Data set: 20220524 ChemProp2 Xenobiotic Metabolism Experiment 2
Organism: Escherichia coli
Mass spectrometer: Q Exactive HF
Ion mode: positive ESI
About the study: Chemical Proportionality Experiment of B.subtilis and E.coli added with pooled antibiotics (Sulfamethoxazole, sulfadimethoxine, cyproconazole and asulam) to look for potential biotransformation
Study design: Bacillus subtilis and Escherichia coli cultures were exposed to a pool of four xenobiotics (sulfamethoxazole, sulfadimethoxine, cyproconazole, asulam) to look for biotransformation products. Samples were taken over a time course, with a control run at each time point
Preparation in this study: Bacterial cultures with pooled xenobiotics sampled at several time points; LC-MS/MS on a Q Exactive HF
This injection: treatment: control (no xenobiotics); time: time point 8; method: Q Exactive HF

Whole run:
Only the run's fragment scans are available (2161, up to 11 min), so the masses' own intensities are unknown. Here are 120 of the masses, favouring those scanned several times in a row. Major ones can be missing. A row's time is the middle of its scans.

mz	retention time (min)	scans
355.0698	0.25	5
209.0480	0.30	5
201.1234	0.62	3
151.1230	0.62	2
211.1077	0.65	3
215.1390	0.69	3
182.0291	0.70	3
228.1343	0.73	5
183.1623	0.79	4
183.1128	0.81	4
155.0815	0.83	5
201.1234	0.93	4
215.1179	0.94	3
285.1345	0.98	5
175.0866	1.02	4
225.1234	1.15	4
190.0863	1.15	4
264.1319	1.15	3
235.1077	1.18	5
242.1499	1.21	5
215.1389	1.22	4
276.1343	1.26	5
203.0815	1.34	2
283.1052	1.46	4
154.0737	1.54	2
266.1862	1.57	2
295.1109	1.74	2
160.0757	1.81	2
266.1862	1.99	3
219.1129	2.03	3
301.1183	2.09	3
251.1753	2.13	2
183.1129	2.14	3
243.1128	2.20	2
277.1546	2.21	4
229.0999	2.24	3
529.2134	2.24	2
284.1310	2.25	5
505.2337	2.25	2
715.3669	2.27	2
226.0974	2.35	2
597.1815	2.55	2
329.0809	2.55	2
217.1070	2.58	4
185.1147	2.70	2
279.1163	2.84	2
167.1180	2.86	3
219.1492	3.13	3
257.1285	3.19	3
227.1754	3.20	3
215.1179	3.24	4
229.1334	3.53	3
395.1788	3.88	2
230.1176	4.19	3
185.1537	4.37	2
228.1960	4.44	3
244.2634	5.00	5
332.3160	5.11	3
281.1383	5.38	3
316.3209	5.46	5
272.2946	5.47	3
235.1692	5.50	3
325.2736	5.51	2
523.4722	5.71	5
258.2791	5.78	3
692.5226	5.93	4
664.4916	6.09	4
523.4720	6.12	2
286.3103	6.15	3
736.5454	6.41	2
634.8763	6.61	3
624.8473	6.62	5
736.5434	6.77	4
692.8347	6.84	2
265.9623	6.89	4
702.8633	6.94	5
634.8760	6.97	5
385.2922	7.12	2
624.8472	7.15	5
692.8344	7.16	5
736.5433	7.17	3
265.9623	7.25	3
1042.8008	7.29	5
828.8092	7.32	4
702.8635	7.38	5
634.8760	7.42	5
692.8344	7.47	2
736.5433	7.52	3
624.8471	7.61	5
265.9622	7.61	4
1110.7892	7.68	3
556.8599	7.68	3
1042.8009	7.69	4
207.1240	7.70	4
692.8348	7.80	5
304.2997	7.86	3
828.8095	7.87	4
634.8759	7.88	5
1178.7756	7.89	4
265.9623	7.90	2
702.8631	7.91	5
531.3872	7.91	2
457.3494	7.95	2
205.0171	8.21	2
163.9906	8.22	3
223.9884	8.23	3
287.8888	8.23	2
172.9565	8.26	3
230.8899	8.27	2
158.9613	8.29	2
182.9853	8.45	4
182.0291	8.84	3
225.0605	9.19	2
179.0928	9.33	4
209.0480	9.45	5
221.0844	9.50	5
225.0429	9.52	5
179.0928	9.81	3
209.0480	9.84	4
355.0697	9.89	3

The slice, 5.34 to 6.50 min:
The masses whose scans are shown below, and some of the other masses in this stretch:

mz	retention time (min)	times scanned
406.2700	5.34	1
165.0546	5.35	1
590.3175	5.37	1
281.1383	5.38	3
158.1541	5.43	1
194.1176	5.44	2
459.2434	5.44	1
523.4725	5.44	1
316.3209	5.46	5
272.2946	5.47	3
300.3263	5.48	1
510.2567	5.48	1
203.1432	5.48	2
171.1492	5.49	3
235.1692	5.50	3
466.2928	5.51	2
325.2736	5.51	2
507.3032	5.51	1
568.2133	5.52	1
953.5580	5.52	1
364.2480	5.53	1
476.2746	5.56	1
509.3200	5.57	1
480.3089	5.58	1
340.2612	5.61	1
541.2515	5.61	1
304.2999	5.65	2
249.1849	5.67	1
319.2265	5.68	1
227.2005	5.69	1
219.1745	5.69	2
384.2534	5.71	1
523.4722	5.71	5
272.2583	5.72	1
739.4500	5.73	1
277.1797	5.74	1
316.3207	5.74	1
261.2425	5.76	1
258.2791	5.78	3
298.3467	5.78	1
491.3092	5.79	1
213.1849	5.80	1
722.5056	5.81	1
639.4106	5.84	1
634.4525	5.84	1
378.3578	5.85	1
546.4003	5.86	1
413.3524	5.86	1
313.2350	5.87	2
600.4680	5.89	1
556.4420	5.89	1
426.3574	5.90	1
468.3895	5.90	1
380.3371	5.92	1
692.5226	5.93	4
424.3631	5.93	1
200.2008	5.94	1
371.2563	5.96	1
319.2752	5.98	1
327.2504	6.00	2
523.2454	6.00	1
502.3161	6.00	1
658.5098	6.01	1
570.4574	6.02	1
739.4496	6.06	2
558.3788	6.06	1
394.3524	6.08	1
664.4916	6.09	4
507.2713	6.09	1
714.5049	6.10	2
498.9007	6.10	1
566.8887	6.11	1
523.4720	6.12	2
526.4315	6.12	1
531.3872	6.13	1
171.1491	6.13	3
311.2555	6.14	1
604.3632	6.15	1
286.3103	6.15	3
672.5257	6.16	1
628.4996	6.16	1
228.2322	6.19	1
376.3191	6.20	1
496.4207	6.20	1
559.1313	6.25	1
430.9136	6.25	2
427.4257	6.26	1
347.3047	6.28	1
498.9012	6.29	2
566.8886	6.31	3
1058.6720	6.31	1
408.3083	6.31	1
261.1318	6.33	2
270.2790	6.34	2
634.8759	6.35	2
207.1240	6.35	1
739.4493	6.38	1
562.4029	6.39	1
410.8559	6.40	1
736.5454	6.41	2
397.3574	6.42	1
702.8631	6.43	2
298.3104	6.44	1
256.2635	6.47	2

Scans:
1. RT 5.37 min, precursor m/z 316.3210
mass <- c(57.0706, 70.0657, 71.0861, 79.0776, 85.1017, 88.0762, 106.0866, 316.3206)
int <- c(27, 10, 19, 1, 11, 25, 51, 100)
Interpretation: The ion is C19H42NO2+. (p = 1.00).
Fragment ions: 57.0706 = C4H9+ | 71.0861 = C5H11+ | 85.1017 = C6H13+ | 316.3206 = C19H42NO2+ (precursor)

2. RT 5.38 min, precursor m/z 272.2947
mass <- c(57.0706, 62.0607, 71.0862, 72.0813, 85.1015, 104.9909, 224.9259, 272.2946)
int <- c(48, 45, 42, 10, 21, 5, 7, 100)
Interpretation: Likely formula C17H37NO ([M+H]+, ion C17H38NO+). (p = 0.98).
Structure candidates for C17H37NO [M+H]+, most likely first: CCCCCCCCCCCCCC(C)NCCO (in silico), p=0.12 | 2-pentadecoxyethanamine, CCCCCCCCCCCCCCCOCCN, p=0.10 | not listed, p=0.78
Fragment ions: 57.0706 = C4H9+ | 62.0607 = C2H8NO+ | 71.0862 = C5H11+ | 72.0813 = C4H10N+ | 85.1015 = C6H13+ | 272.2946 = C17H38NO+ (precursor)

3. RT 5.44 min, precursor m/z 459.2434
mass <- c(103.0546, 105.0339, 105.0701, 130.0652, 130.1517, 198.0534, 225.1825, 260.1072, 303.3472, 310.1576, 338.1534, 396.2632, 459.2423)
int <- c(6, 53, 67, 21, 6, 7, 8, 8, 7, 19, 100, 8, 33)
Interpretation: Small ions: 130.0652 C9H8N+, 105.0701 C8H9+, 103.0546 C8H7+. Possible markers: 130.0652 (indole methylene).

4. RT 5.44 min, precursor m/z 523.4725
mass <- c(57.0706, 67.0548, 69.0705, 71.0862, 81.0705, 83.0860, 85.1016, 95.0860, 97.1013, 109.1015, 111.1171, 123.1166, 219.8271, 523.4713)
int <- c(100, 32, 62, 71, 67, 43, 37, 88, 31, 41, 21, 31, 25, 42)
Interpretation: Likely formula C33H64O5 ([M+H-H2O]+, ion C33H63O4+). (p = 0.94). Class: Glycerolipids.
Fragment ions: 57.0706 = C4H9+ | 67.0548 = C5H7+ | 69.0705 = C5H9+ | 71.0862 = C5H11+ | 81.0705 = C6H9+ | 83.0860 = C6H11+ | 85.1016 = C6H13+ | 95.0860 = C7H11+ | 97.1013 = C7H13+ | 109.1015 = C8H13+ | 111.1171 = C8H15+ | 123.1166 = C9H15+ | 523.4713 = C33H63O4+ (precursor)

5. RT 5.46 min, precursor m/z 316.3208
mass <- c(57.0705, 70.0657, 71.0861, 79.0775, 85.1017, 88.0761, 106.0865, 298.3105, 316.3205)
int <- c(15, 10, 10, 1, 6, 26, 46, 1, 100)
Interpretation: The ion is C19H42NO2+. (p = 1.00).
Fragment ions: 57.0705 = C4H9+ | 71.0861 = C5H11+ | 85.1017 = C6H13+ | 316.3205 = C19H42NO2+ (precursor)

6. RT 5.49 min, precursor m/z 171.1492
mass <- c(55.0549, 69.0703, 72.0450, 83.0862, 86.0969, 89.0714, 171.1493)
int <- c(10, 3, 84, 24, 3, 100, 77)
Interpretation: Likely formula C9H18N2O ([M+H]+, ion C9H19N2O+). (p = 0.90).
Structure candidates for C9H18N2O [M+H]+, most likely first: 3-Cyclohexyl-1,1-dimethylurea, CN(C)C(=O)NC1CCCCC1, p=0.28 | not listed, p=0.72
Fragment ions: 55.0549 = C4H7+ | 72.0450 = C3H6NO+ | 83.0862 = C6H11+ | 89.0714 = C3H9N2O+ | 171.1493 = C9H19N2O+ (precursor)

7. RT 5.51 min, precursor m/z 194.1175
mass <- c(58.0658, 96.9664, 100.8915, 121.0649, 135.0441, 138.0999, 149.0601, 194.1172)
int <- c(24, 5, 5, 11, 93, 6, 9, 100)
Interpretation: Likely formula C11H15NO2 ([M+H]+, ion C11H16NO2+). (p = 0.96).
Structure candidates for C11H15NO2 [M+H]+, most likely first: 1,3-Benzodioxolylbutanamine, CCC(N)Cc1ccc2c(c1)OCO2, p=0.06 | CNC(C)Cc1cccc(C(=O)O)c1 (in silico), p=0.05 | 3-[[ethyl(methyl)amino]methyl]benzoic acid, CCN(C)Cc1cccc(C(=O)O)c1, p=0.03 | not listed, p=0.86
Fragment ions: 58.0658 = C3H8N+ | 121.0649 = C8H9O+ | 135.0441 = C8H7O2+ | 149.0601 = C9H9O2+ | 194.1172 = C11H16NO2+ (precursor)

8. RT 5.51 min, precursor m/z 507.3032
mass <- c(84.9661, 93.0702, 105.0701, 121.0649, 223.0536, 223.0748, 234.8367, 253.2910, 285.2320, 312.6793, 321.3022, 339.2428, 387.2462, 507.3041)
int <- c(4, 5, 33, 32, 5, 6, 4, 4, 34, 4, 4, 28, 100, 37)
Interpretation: Small ions: 121.0649 C8H9O+, 105.0701 C8H9+, 93.0702 C7H9+.

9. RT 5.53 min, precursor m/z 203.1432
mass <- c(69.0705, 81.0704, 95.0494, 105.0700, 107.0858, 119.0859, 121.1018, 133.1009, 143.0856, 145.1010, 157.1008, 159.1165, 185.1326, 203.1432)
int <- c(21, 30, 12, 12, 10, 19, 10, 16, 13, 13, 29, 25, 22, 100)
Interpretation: The ion is C14H19O+. (p = 1.00).
Fragment ions: 69.0705 = C5H9+ | 81.0704 = C6H9+ | 95.0494 = C6H7O+ | 105.0700 = C8H9+ | 107.0858 = C8H11+ | 119.0859 = C9H11+ | 121.1018 = C9H13+ | 133.1009 = C10H13+ | 143.0856 = C11H11+ | 145.1010 = C11H13+ | 157.1008 = C12H13+ | 159.1165 = C12H15+ | 185.1326 = C14H17+ | 203.1432 = C14H19O+ (precursor)

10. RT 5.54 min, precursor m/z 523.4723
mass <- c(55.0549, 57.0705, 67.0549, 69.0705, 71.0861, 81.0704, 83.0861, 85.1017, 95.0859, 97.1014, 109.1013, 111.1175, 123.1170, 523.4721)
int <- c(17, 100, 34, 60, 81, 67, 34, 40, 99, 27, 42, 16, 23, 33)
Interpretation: Likely formula C33H64O5 ([M+H-H2O]+, ion C33H63O4+). (p = 0.94). Class: Glycerolipids.
Fragment ions: 55.0549 = C4H7+ | 57.0705 = C4H9+ | 67.0549 = C5H7+ | 69.0705 = C5H9+ | 71.0861 = C5H11+ | 81.0704 = C6H9+ | 83.0861 = C6H11+ | 85.1017 = C6H13+ | 95.0859 = C7H11+ | 97.1014 = C7H13+ | 109.1013 = C8H13+ | 111.1175 = C8H15+ | 123.1170 = C9H15+ | 523.4721 = C33H63O4+ (precursor)

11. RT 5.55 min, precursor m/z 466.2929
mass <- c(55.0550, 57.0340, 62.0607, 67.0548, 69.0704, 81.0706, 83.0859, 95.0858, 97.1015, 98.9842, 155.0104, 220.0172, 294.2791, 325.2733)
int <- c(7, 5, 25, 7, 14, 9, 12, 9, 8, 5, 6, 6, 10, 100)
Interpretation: Lipid: LPE 17:1 (C22H44NO7P, [M+H]+).
Fragment ions: 55.0550 = C4H7+ | 57.0340 = C3H5O+ | 62.0607 = C2H8NO+ | 67.0548 = C5H7+ | 69.0704 = C5H9+ | 81.0706 = C6H9+ | 83.0859 = C6H11+ | 95.0858 = C7H11+ | 97.1015 = C7H13+ | 98.9842 = H4O4P+ | 155.0104 = C3H8O5P+ | 294.2791 = C19H36NO+ | 325.2733 = C20H37O3+

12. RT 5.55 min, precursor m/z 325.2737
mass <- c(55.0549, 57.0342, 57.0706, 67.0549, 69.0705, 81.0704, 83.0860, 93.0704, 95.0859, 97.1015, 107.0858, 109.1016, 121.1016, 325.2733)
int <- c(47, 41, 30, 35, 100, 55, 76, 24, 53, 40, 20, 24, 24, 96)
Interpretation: Likely formula C20H38O4 ([M+H-H2O]+, ion C20H37O3+). (p = 0.91). Class: Glycerolipids.
Fragment ions: 55.0549 = C4H7+ | 57.0342 = C3H5O+ | 57.0706 = C4H9+ | 67.0549 = C5H7+ | 69.0705 = C5H9+ | 81.0704 = C6H9+ | 83.0860 = C6H11+ | 93.0704 = C7H9+ | 95.0859 = C7H11+ | 97.1015 = C7H13+ | 107.0858 = C8H11+ | 109.1016 = C8H13+ | 121.1016 = C9H13+ | 325.2733 = C20H37O3+ (precursor)

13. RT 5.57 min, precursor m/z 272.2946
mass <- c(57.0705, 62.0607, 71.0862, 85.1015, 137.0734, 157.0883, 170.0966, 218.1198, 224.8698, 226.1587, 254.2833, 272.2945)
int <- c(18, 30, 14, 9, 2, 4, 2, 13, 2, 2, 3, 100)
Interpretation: Likely formula C17H37NO ([M+H]+, ion C17H38NO+). (p = 0.96).
Structure candidates for C17H37NO [M+H]+, most likely first: CCCCCCCCCCCCCC(C)NCCO (in silico), p=0.12 | 2-pentadecoxyethanamine, CCCCCCCCCCCCCCCOCCN, p=0.10 | not listed, p=0.78
Fragment ions: 57.0705 = C4H9+ | 62.0607 = C2H8NO+ | 71.0862 = C5H11+ | 85.1015 = C6H13+ | 272.2945 = C17H38NO+ (precursor)

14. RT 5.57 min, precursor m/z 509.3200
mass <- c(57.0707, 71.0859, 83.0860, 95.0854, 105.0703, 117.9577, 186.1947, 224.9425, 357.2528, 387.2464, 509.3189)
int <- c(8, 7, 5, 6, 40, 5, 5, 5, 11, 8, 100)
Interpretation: Small ions: 105.0703 C8H9+, 95.0854 C7H11+, 83.0860 C6H11+, 71.0859 C5H11+.

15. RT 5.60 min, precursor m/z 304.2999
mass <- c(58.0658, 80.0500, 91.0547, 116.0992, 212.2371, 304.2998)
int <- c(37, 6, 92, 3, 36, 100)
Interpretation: Benzododecinium, CCCCCCCCCCCC[N+](C)(C)Cc1ccccc1 or a close isomer (C21H38N, [M]+). (p = 0.97). Class: Benzene and substituted derivatives.
Fragment ions: 58.0658 = C3H8N+ | 80.0500 = C5H6N+ | 91.0547 = C7H7+ | 212.2371 = C14H30N+ | 304.2998 = C21H38N+ (precursor)

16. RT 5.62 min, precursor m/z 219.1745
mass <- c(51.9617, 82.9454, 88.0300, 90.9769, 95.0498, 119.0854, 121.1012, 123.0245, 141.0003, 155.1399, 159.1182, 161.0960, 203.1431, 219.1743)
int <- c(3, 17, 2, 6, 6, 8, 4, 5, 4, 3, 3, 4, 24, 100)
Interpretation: The ion is C15H23O+. (p = 1.00).
Fragment ions: 95.0498 = C6H7O+ | 119.0854 = C9H11+ | 121.1012 = C9H13+ | 161.0960 = C11H13O+ | 203.1431 = C14H19O+ | 219.1743 = C15H23O+ (precursor)

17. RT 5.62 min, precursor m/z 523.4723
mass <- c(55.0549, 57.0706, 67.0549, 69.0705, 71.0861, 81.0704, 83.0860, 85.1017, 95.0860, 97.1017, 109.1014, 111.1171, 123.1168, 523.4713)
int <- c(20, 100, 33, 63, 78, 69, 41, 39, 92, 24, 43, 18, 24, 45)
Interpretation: Likely formula C33H64O5 ([M+H-H2O]+, ion C33H63O4+). (p = 0.94). Class: Glycerolipids.
Fragment ions: 55.0549 = C4H7+ | 57.0706 = C4H9+ | 67.0549 = C5H7+ | 69.0705 = C5H9+ | 71.0861 = C5H11+ | 81.0704 = C6H9+ | 83.0860 = C6H11+ | 85.1017 = C6H13+ | 95.0860 = C7H11+ | 97.1017 = C7H13+ | 109.1014 = C8H13+ | 111.1171 = C8H15+ | 123.1168 = C9H15+ | 523.4713 = C33H63O4+ (precursor)

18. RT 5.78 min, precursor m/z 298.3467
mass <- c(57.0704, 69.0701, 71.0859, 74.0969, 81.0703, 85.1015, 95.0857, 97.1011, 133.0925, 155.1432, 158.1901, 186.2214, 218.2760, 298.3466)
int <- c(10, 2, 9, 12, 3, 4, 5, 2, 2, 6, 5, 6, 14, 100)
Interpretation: The ion is C20H44N+. (p = 0.91).
Fragment ions: 57.0704 = C4H9+ | 69.0701 = C5H9+ | 71.0859 = C5H11+ | 74.0969 = C4H12N+ | 85.1015 = C6H13+ | 97.1011 = C7H13+ | 158.1901 = C10H24N+ | 186.2214 = C12H28N+ | 298.3466 = C20H44N+ (precursor)

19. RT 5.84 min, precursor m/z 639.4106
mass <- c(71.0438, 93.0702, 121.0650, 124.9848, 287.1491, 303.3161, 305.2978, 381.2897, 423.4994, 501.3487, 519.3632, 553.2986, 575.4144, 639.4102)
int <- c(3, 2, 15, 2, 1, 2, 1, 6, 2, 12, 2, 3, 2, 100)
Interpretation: Small ions: 121.0650 C8H9O+, 93.0702 C7H9+.

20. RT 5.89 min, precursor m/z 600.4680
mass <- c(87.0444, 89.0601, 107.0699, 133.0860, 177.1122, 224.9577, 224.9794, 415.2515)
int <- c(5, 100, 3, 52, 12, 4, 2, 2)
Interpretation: [M+NH4]+ of C30H62O10; probably Polidocanol, CCCCCCCCCCCCOCCOCCOCCOCCOCCOCCOCCOCCOCCO or a near isomer. (p = 0.88). Class: Organooxygen compounds.
Fragment ions: 87.0444 = C4H7O2+ | 89.0601 = C4H9O2+ | 133.0860 = C6H13O3+ | 177.1122 = C8H17O4+

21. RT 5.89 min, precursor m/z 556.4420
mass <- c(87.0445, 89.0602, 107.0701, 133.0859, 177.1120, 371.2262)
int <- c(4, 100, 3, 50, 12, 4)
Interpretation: [M+NH4]+ of C28H58O9; probably Octaethylene glycol monododecyl ether, CCCCCCCCCCCCOCCOCCOCCOCCOCCOCCOCCOCCO or a near isomer. (p = 0.73). Class: Organooxygen compounds.
Fragment ions: 89.0602 = C4H9O2+ | 133.0859 = C6H13O3+ | 177.1120 = C8H17O4+

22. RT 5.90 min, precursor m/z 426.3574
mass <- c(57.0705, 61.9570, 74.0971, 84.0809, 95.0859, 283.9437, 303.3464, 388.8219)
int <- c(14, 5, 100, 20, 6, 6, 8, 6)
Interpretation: Best ion formula, uncertain: C25H48NO4+. (p = 0.89).
Fragment ions: 57.0705 = C4H9+ | 74.0971 = C4H12N+ | 84.0809 = C5H10N+ | 95.0859 = C7H11+

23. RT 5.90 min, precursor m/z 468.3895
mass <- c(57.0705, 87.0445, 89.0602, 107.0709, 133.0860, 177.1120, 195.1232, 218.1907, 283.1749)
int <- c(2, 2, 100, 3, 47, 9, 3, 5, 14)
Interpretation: Likely formula C24H50O7 ([M+NH4]+, ion C24H54NO7+). (p = 0.83). Class: Organooxygen compounds.
Structure candidates for C24H50O7 [M+NH4]+, most likely first: Hexaethylene glycol monododecyl ether, CCCCCCCCCCCCOCCOCCOCCOCCOCCOCCO, p=0.38 | CCCCCCCCCCC(C)OCCOCCOCCOCCOCCOCCO (in silico), p=0.05 | not listed, p=0.57
Fragment ions: 218.1907 = C15H24N+ | 283.1749 = C12H27O7+

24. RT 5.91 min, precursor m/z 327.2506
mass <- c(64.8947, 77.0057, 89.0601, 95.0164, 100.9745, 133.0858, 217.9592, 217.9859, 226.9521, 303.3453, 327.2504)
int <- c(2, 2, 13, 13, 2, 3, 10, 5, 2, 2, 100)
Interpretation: The ion is C17H36NaO4+. This ion alone may not settle the call.

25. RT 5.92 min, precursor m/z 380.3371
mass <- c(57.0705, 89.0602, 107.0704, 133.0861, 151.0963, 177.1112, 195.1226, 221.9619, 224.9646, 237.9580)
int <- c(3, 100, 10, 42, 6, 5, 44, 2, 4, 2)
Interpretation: Tentatively 3,6,9,12-Tetraoxatetracosan-1-ol, CCCCCCCCCCCCOCCOCCOCCOCCO or a related isomer (C20H42O5, [M+NH4]+). (p = 0.69). Class: Organooxygen compounds.
Fragment ions: 107.0704 = C4H11O3+ | 151.0963 = C6H15O4+ | 195.1226 = C8H19O5+

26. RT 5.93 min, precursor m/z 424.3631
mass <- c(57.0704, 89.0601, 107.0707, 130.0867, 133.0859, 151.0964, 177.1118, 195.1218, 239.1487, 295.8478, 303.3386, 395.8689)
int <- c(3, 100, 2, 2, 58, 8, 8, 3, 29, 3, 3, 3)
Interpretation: [M+NH4]+ of C22H46O6; probably Laureth-5, CCCCCCCCCCCCOCCOCCOCCOCCOCCO or a near isomer. (p = 0.77). Class: Organooxygen compounds.
Structure candidates for C22H46O6 [M+NH4]+, most likely first: Laureth-5, CCCCCCCCCCCCOCCOCCOCCOCCOCCO, p=0.48 | CCCCCCCCCCC(C)OCCOCCOCCOCCOCCO, p=0.17 | CCCCCCCCCC(CC)OCCOCCOCCOCCOCCO, p=0.09 | CCCCCCCC(CCCC)OCCOCCOCCOCCOCCO, p=0.04 | not listed, p=0.22
Fragment ions: 151.0964 = C6H15O4+ | 239.1487 = C10H23O6+

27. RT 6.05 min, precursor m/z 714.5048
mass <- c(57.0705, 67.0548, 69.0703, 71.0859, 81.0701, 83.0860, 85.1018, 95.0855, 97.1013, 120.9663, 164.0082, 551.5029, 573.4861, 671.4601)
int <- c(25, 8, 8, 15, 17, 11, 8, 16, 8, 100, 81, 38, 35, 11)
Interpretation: The ion is C37H74NNaO8P+. (p = 0.98). Class: Glycerophospholipids.
Fragment ions: 57.0705 = C4H9+ | 67.0548 = C5H7+ | 69.0703 = C5H9+ | 71.0859 = C5H11+ | 81.0701 = C6H9+ | 83.0860 = C6H11+ | 85.1018 = C6H13+ | 95.0855 = C7H11+ | 97.1013 = C7H13+ | 164.0082 = C2H8NNaO4P+ | 573.4861 = C35H66NaO4+

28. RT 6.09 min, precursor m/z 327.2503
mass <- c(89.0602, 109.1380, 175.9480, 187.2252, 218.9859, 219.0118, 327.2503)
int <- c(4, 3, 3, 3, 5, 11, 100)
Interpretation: The ion is C17H36NaO4+. This ion alone may not settle the call.

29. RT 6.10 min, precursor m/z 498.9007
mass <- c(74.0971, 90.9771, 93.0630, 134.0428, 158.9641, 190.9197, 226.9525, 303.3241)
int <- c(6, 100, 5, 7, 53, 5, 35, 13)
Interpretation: Reads as salt cluster ion. (p = 0.96)

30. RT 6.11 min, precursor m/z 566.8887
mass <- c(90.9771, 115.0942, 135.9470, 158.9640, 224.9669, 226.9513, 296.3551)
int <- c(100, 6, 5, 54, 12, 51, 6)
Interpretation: Reads as salt cluster ion. (p = 0.80)

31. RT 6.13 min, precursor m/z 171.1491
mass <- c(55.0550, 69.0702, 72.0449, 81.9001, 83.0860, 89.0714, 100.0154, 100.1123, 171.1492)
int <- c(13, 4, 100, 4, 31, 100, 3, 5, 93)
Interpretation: Likely formula C9H18N2O ([M+H]+, ion C9H19N2O+). (p = 0.90).
Structure candidates for C9H18N2O [M+H]+, most likely first: 3-Cyclohexyl-1,1-dimethylurea, CN(C)C(=O)NC1CCCCC1, p=0.28 | not listed, p=0.72
Fragment ions: 55.0550 = C4H7+ | 72.0449 = C3H6NO+ | 83.0860 = C6H11+ | 89.0714 = C3H9N2O+ | 100.1123 = C6H14N+ | 171.1492 = C9H19N2O+ (precursor)

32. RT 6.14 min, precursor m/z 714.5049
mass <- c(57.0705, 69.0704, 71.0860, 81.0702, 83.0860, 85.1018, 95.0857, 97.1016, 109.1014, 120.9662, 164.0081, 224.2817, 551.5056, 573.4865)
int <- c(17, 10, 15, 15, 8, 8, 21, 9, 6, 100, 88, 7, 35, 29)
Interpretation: The ion is C37H74NNaO8P+. (p = 0.98). Class: Glycerophospholipids.
Fragment ions: 57.0705 = C4H9+ | 69.0704 = C5H9+ | 71.0860 = C5H11+ | 81.0702 = C6H9+ | 83.0860 = C6H11+ | 85.1018 = C6H13+ | 95.0857 = C7H11+ | 97.1016 = C7H13+ | 109.1014 = C8H13+ | 164.0081 = C2H8NNaO4P+ | 551.5056 = C35H67O4+ | 573.4865 = C35H66NaO4+

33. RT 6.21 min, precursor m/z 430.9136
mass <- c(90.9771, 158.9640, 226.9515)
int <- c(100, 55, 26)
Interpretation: Reads as salt cluster ion. (p = 0.84)

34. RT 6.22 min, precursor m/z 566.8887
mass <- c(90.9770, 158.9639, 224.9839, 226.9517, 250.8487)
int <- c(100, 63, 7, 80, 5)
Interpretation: Reads as salt cluster ion. (p = 0.80)

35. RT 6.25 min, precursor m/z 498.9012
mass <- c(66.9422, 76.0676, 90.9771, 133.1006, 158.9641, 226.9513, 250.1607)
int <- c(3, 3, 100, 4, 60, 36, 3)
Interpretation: Reads as salt cluster ion. (p = 0.96)

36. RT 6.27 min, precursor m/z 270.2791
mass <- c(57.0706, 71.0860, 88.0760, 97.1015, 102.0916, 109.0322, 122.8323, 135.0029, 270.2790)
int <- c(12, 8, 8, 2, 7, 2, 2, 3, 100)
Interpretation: Tentatively Heptadecanamide, CCCCCCCCCCCCCCCCC(N)=O or a related isomer (C17H35NO, [M+H]+). (p = 0.55). Class: Fatty Acyls.
Fragment ions: 57.0706 = C4H9+ | 71.0860 = C5H11+ | 88.0760 = C4H10NO+ | 97.1015 = C7H13+ | 102.0916 = C5H12NO+ | 270.2790 = C17H36NO+ (precursor)

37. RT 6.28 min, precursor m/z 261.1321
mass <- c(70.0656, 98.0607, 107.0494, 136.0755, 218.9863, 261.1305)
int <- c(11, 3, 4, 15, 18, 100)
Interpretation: Small ions: 136.0755 C8H10NO+, 107.0494 C7H7O+, 70.0656 C4H8N+. Possible markers: 136.0755 (tyrosine immonium), 70.0656 (proline immonium).

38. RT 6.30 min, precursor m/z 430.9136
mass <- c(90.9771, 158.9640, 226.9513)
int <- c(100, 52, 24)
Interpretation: Reads as salt cluster ion. (p = 0.84)

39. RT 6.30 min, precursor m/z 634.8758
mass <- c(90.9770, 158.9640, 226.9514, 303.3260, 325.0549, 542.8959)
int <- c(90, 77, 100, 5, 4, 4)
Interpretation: Reads as salt cluster ion. (p = 0.80)

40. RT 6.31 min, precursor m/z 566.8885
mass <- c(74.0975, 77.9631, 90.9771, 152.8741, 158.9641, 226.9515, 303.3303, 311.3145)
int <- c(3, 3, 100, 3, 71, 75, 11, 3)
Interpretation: Reads as salt cluster ion. (p = 0.80)

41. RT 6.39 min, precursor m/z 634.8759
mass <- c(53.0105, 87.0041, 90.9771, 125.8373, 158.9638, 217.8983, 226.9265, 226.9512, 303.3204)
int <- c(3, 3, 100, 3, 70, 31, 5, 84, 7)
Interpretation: Reads as salt cluster ion. (p = 0.80)

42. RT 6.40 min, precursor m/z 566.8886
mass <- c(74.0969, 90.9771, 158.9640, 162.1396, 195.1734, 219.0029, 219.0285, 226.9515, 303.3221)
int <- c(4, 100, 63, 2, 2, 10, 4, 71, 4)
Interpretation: Reads as salt cluster ion. (p = 0.80)

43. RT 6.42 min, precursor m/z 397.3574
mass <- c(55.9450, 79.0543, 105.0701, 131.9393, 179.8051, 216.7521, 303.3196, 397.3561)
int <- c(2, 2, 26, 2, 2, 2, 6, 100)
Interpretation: Best ion formula, uncertain: C27H45N2+. (p = 0.74).
Fragment ions: 79.0543 = C6H7+ | 105.0701 = C8H9+ | 397.3561 = C27H45N2+ (precursor)

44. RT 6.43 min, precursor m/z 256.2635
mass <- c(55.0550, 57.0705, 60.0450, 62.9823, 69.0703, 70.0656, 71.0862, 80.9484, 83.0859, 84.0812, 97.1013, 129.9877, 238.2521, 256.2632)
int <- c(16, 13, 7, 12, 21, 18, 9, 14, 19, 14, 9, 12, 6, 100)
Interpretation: Likely formula C16H33NO ([M+H]+, ion C16H34NO+). (p = 0.82).
Fragment ions: 55.0550 = C4H7+ | 57.0705 = C4H9+ | 60.0450 = C2H6NO+ | 69.0703 = C5H9+ | 70.0656 = C4H8N+ | 71.0862 = C5H11+ | 83.0859 = C6H11+ | 84.0812 = C5H10N+ | 97.1013 = C7H13+ | 256.2632 = C16H34NO+ (precursor)

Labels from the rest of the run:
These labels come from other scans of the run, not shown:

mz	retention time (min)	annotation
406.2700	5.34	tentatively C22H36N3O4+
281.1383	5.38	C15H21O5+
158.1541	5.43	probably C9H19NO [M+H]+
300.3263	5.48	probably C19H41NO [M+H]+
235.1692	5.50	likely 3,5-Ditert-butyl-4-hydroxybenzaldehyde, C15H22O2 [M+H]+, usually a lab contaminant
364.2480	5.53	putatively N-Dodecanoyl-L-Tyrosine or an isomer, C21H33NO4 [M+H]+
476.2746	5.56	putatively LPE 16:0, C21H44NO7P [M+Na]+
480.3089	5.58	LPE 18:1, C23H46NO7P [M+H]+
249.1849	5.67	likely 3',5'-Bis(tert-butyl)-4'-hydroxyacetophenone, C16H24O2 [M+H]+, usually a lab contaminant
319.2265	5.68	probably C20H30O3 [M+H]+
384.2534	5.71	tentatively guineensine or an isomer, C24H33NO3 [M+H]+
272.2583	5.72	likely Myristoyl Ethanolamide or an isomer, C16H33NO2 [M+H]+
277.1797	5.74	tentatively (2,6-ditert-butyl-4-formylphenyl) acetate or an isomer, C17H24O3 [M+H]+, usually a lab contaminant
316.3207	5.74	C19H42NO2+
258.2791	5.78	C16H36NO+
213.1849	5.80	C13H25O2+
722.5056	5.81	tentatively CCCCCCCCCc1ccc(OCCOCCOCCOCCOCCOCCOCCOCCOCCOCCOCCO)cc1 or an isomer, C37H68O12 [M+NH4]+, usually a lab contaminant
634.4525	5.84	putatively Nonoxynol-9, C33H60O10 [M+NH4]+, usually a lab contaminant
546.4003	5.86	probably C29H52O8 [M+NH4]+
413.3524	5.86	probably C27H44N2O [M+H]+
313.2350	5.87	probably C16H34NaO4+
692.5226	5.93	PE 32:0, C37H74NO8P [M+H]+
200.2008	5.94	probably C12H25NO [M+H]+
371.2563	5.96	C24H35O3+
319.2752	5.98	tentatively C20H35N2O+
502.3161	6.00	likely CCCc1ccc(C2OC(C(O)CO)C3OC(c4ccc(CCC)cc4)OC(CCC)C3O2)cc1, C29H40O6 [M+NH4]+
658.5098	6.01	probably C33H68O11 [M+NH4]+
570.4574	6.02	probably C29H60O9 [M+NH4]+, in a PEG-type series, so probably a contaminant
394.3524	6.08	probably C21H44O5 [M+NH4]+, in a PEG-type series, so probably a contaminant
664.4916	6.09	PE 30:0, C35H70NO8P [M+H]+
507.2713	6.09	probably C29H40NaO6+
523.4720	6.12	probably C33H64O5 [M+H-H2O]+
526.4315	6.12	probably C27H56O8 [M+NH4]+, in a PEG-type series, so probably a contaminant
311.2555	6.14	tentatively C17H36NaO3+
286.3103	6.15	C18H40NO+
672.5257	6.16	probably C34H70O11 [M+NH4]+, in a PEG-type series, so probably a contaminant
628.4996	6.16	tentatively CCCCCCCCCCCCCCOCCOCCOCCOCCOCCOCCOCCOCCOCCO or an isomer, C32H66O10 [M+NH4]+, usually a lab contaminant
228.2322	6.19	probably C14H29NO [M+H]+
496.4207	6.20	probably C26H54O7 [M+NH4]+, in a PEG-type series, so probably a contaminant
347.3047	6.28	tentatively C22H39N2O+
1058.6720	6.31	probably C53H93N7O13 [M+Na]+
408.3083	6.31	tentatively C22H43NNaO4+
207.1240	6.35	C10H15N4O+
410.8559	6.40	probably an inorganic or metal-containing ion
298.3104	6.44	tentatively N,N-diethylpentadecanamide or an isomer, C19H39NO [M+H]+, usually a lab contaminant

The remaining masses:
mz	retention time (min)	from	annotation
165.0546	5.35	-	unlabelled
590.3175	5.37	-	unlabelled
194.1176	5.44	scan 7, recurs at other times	probably C11H15NO2 [M+H]+ (perhaps background, or a peak's tail)
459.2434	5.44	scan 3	unlabelled
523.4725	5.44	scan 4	probably C33H64O5 [M+H-H2O]+
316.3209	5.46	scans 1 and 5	C19H42NO2+
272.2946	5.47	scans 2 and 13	probably C17H37NO [M+H]+
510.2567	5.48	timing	probably [M+2Na-H]+ of the molecule that gives 466.2928 (LPE 17:1)
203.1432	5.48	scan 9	C14H19O+
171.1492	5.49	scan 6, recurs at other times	probably C9H18N2O [M+H]+ (perhaps background, or a peak's tail)
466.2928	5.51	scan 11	LPE 17:1, C22H44NO7P [M+H]+
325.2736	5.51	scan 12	probably C20H38O4 [M+H-H2O]+
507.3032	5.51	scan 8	unlabelled
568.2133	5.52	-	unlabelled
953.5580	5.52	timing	probably [2M+Na]+ of the molecule that gives 466.2928 (LPE 17:1)
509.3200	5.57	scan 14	unlabelled
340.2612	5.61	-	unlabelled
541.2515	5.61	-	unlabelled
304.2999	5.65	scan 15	Benzododecinium or an isomer, C21H38N [M]+, usually a lab contaminant
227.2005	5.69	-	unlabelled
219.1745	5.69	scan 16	C15H23O+
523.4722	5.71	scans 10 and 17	probably C33H64O5 [M+H-H2O]+
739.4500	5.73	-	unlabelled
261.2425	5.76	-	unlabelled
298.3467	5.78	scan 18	C20H44N+
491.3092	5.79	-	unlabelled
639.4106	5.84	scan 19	unlabelled
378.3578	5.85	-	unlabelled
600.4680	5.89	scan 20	likely Polidocanol or an isomer, C30H62O10 [M+NH4]+, usually a lab contaminant
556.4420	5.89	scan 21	likely Octaethylene glycol monododecyl ether or an isomer, C28H58O9 [M+NH4]+, usually a lab contaminant
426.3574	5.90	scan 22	tentatively C25H48NO4+
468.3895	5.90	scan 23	probably C24H50O7 [M+NH4]+
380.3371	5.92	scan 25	tentatively 3,6,9,12-Tetraoxatetracosan-1-ol or an isomer, C20H42O5 [M+NH4]+, usually a lab contaminant
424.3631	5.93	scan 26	likely Laureth-5 or an isomer, C22H46O6 [M+NH4]+, usually a lab contaminant
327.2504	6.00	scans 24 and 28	probably C17H36NaO4+
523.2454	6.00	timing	probably [M+K]+ of the molecule that gives 502.3161 (C29H40O6)
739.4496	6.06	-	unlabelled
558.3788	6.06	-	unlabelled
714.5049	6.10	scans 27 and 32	C37H74NNaO8P+
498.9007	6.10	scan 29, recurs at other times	probably a salt cluster ion (perhaps background, or a peak's tail)
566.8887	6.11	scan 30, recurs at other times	probably a salt cluster ion (perhaps background, or a peak's tail)
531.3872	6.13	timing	probably [M+Na]+ of the molecule that gives 526.4315 (C27H56O8), in a PEG-type series, so probably a contaminant
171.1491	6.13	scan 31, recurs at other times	probably C9H18N2O [M+H]+ (perhaps background, or a peak's tail)
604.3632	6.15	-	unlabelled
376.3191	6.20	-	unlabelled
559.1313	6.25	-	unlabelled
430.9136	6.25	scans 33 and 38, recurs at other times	probably a salt cluster ion (perhaps background, or a peak's tail)
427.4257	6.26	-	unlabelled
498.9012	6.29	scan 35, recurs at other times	probably a salt cluster ion (perhaps background, or a peak's tail)
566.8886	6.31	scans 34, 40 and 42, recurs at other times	probably a salt cluster ion (perhaps background, or a peak's tail)
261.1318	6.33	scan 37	unlabelled
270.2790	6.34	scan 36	tentatively Heptadecanamide or an isomer, C17H35NO [M+H]+, usually a lab contaminant
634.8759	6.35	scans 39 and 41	probably a salt cluster ion
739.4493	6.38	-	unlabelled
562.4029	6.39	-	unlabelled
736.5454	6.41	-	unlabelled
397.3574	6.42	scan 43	tentatively C27H45N2+
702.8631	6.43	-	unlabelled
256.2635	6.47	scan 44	probably C16H33NO [M+H]+

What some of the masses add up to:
- At 5.51 min, 3 masses probably come from one molecule, LPE 17:1 (C22H44NO7P): 466.2928 [M+H]+, 510.2567 [M+2Na-H]+ and 953.5580 [2M+Na]+.
- At 6.00 min, 2 masses probably come from one molecule, likely CCCc1ccc(C2OC(C(O)CO)C3OC(c4ccc(CCC)cc4)OC(CCC)C3O2)cc1 (C29H40O6): 502.3161 [M+NH4]+ and 523.2454 [M+K]+.
- At 6.12 min, 2 masses probably come from one molecule, C27H56O8, in a PEG-type series, so probably a contaminant: 526.4315 [M+NH4]+ and 531.3872 [M+Na]+.